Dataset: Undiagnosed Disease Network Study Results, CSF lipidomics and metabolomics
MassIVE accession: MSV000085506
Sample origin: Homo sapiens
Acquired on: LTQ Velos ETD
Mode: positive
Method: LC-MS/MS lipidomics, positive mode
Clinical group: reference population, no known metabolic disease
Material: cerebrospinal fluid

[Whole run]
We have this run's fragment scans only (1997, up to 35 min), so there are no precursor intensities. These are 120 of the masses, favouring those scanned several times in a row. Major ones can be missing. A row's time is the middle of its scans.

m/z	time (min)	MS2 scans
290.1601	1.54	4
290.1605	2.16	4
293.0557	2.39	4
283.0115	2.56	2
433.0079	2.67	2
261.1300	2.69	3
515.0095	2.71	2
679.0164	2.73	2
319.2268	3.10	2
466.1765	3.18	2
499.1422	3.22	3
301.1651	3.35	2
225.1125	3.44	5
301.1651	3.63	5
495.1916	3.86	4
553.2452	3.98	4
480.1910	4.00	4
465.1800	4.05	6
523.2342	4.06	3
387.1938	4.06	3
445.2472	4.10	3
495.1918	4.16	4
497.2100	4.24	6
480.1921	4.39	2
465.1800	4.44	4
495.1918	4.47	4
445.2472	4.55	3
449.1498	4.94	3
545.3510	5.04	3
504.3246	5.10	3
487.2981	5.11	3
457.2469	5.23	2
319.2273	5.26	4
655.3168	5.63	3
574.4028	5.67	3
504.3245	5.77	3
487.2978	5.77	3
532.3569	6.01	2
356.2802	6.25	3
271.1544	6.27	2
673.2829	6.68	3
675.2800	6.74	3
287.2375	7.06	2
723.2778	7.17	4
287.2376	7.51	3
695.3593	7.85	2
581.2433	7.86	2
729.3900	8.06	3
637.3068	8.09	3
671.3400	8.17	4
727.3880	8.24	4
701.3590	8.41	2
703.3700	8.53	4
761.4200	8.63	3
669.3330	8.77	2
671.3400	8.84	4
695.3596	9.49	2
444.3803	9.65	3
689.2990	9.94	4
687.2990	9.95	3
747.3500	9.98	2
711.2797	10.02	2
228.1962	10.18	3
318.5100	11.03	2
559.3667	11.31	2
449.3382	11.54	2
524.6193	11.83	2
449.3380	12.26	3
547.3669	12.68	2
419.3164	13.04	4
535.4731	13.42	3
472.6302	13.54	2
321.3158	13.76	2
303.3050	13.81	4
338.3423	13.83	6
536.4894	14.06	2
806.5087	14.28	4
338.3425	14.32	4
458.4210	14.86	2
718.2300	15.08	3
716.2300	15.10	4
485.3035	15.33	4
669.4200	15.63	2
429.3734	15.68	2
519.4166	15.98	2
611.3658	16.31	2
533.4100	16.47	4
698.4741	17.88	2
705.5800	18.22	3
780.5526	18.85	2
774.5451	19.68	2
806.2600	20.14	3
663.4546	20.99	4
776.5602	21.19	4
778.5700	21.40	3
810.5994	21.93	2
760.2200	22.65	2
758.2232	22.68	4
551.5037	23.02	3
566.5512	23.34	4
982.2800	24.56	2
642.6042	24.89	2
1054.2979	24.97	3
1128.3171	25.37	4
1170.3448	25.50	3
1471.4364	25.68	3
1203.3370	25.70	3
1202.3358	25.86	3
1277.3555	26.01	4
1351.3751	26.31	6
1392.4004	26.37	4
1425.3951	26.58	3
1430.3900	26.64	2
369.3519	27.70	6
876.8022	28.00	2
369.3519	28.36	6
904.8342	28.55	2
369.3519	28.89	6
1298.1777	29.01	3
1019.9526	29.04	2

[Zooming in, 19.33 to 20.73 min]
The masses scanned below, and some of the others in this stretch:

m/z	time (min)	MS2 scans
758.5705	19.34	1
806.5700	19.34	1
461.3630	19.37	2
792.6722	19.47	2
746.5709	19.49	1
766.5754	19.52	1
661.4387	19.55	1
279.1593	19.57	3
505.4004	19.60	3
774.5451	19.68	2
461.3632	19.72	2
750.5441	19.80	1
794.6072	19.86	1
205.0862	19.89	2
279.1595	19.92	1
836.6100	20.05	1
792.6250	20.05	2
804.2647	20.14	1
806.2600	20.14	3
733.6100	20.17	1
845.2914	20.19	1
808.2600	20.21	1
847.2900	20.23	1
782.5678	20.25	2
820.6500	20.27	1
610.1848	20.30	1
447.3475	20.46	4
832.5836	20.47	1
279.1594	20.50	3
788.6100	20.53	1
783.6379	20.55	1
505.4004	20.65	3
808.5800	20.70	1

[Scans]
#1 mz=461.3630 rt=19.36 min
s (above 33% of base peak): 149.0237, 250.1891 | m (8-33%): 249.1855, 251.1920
Ion C29H49O4+, likely [M+H]+ of C29H48O4; structure open. Estimated probability 0.83.
Fragment ions:
  149.0237 C8H5O3+
  249.1855 C16H25O2+

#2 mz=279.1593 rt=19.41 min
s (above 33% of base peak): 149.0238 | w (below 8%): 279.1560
[M+H]+ of C16H22O4; a weak lead is Dibutyl phthalate, CCCCOC(=O)c1ccccc1C(=O)OCCCC or something close to it. Estimated probability 0.52. Likely class: Benzene and substituted derivatives.
Fragment ions:
  149.0238 C8H5O3+ (loss of C8H18O)

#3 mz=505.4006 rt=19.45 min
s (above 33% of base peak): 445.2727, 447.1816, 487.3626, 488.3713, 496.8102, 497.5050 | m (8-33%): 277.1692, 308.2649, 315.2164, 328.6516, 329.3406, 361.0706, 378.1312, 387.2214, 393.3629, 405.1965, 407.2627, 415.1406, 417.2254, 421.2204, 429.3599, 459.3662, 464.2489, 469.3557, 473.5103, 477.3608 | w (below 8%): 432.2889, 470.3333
Ion formula probably C30H53N2O4+. A better scan would help confirm this.

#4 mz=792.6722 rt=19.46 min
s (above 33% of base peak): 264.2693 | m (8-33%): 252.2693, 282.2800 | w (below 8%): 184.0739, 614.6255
Ion C48H90NO7+, likely [M+H-H2O]+ of C48H91NO8; structure open. Estimated probability 0.99. Likely class: Sphingolipids.
Fragment ions:
  252.2693 C17H34N+
  264.2693 C18H34N+
  282.2800 C18H36NO+
  614.6255 C42H80NO+ (loss of C6H10O6)

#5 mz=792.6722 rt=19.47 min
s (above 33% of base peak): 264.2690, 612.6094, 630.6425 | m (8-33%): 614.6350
Ion C48H90NO7+, likely [M+H-H2O]+ of C48H91NO8; structure open. Estimated probability 0.80.
Fragment ions:
  264.2690 C18H34N+
  612.6094 C42H78NO+ (loss of C6H12O6)

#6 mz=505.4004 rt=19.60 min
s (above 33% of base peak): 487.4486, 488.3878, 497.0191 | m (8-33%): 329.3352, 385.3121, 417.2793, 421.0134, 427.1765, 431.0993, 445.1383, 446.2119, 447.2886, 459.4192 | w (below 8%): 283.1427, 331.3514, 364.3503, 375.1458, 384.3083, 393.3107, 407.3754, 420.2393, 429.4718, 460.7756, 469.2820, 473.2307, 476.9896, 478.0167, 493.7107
Ion formula probably C30H53N2O4+. A better scan would help confirm this. Some main peaks are unassigned, so the spectrum may be mixed.

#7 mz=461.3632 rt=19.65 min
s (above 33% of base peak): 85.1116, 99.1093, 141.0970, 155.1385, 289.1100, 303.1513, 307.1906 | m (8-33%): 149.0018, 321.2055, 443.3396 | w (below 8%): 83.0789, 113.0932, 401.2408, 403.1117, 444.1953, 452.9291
Ion formula probably C29H49O4+. A better scan would help confirm this. Some main peaks are unassigned, so the spectrum may be mixed.

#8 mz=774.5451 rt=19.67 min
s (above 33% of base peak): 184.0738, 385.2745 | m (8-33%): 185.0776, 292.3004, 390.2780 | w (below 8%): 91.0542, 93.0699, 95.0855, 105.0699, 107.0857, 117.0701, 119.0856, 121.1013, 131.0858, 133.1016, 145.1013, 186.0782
The ion is C45H77NO7P+. Estimated probability 1.00.
Fragment ions:
  91.0542 C7H7+
  93.0699 C7H9+
  95.0855 C7H11+
  105.0699 C8H9+
  107.0857 C8H11+
  117.0701 C9H9+
  119.0856 C9H11+
  121.1013 C9H13+
  131.0858 C10H11+
  133.1016 C10H13+
  145.1013 C11H13+
  184.0738 C5H15NO4P+
  292.3004 C20H38N+
  385.2745 C25H37O3+
  390.2780 C20H41NO4P+

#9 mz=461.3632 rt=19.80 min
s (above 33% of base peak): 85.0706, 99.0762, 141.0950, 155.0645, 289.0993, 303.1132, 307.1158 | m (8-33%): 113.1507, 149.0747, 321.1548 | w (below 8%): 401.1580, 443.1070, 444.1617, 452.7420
The ion is C29H49O4+. A better scan would help confirm this. Some main peaks are unassigned, so the spectrum may be mixed.

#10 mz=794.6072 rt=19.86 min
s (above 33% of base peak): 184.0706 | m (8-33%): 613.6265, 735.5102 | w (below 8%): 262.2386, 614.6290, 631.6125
Ion formula probably C46H85NO7P+.

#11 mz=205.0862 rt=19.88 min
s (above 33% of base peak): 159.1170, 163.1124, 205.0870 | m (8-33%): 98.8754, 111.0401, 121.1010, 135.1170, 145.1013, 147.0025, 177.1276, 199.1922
Ion formula probably C12H13O3+. A better scan would help confirm this.

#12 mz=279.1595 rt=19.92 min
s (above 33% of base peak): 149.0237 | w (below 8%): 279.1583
Ion C16H23O4+, likely [M+H]+ of C16H22O4; structure open. Estimated probability 0.87. Likely class: Benzene and substituted derivatives.
Chance of each structure for C16H22O4 [M+H]+:
  Dibutyl phthalate, CCCCOC(=O)c1ccccc1C(=O)OCCCC (0.35)
  Diisobutyl phthalate, CC(C)COC(=O)c1ccccc1C(=O)OCC(C)C (0.08)
  Octyl hydrogen phthalate, CCCCCCCCOC(=O)c1ccccc1C(=O)O (0.07)
  2-Methyl butyl propyl phthalate, CCCOC(=O)c1ccccc1C(=O)OCC(C)CC (0.03)
  not listed (0.47)
Fragment ions:
  149.0237 C8H5O3+ (loss of C8H18O)
  279.1583 C16H23O4+ precursor

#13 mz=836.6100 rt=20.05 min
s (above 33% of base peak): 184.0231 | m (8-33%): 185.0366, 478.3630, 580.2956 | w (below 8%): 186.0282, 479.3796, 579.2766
Ion formula probably C48H85NO8P+. The selected precursor is its M+2 isotope peak.

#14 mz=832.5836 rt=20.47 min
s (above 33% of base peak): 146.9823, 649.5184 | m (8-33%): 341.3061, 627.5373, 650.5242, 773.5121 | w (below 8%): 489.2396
A weak lead: PC 38:4, C46H84NO8P, [M+Na]+. Estimated probability 0.50.
Fragment ions:
  146.9823 C2H5NaO4P+
  341.3061 C21H41O3+
  489.2396 C25H39NaO6P+
  627.5373 C41H71O4+
  773.5121 C43H75NaO8P+ (loss of C3H9N)

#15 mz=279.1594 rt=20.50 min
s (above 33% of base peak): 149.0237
Ion C16H23O4+, likely [M+H]+ of C16H22O4; structure open. Estimated probability 0.84.
Fragment ions:
  149.0237 C8H5O3+ (loss of C8H18O)

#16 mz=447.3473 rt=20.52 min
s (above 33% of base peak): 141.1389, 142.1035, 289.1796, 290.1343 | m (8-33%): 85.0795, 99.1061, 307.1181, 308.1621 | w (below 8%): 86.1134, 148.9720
Ion C28H47O4+, likely [M+H]+ of C28H46O4; structure open. Some main peaks are unassigned, so the spectrum may be mixed.

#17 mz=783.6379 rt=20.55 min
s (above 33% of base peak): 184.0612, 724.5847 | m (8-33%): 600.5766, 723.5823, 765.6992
Ion formula probably C45H88N2O6P+. A better scan would help confirm this.

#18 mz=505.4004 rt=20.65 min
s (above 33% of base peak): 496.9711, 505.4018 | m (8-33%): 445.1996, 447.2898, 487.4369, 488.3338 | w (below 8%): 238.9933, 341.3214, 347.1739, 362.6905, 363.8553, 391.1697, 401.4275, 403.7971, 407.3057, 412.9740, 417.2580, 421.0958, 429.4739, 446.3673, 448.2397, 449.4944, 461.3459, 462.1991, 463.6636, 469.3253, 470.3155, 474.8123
Ion formula probably C30H53N2O4+. A better scan would help confirm this. Some main peaks are unassigned, so the spectrum may be mixed.

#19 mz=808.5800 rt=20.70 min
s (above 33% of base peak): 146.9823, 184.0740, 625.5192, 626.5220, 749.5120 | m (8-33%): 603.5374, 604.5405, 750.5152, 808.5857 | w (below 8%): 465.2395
A weak lead: PC 36:2, C44H84NO8P, [M+Na]+. A better scan would help confirm this. Estimated probability 0.62.
Fragment ions:
  146.9823 C2H5NaO4P+
  465.2395 C23H39NaO6P+
  603.5374 C39H71O4+
  749.5120 C41H75NaO8P+ (loss of C3H9N)
  808.5857 C44H84NNaO8P+ precursor

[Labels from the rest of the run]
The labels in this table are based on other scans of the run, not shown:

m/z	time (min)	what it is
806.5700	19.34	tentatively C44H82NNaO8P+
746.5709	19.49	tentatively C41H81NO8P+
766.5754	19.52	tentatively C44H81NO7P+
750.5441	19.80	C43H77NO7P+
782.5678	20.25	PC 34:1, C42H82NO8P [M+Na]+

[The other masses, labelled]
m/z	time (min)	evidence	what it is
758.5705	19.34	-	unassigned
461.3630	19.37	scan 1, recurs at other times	probably C29H48O4 [M+H]+ (perhaps background, or a peak's tail)
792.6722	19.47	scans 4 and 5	probably C48H91NO8 [M+H-H2O]+
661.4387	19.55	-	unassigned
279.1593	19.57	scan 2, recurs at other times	tentatively Dibutyl phthalate or an isomer, C16H22O4 [M+H]+, usually a lab contaminant (perhaps background, or a peak's tail)
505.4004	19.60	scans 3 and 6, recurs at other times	tentatively C30H53N2O4+ (perhaps background, or a peak's tail)
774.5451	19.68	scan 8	C45H77NO7P+
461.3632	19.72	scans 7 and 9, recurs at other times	tentatively C29H49O4+ (the spectrum may be mixed) (perhaps background, or a peak's tail)
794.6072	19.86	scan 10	tentatively C46H85NO7P+
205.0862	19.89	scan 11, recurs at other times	tentatively C12H13O3+ (perhaps background, or a peak's tail)
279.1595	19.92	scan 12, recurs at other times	probably C16H22O4 [M+H]+ (perhaps background, or a peak's tail)
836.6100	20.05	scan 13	perhaps an isotope peak of C48H85NO8P+
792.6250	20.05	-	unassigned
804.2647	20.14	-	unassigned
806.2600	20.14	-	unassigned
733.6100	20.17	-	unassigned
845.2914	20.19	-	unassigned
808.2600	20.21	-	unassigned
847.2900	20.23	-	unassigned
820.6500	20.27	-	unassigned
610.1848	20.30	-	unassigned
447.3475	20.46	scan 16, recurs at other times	probably C28H46O4 [M+H]+ (the spectrum may be mixed) (perhaps background, or a peak's tail)
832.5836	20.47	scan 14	tentatively PC 38:4, C46H84NO8P [M+Na]+
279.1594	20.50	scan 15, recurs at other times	probably C16H22O4 [M+H]+ (perhaps background, or a peak's tail)
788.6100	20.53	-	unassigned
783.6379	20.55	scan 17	tentatively C45H88N2O6P+
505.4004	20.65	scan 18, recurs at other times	tentatively C30H53N2O4+ (the spectrum may be mixed) (perhaps background, or a peak's tail)
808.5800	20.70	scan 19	tentatively PC 36:2, C44H84NO8P [M+Na]+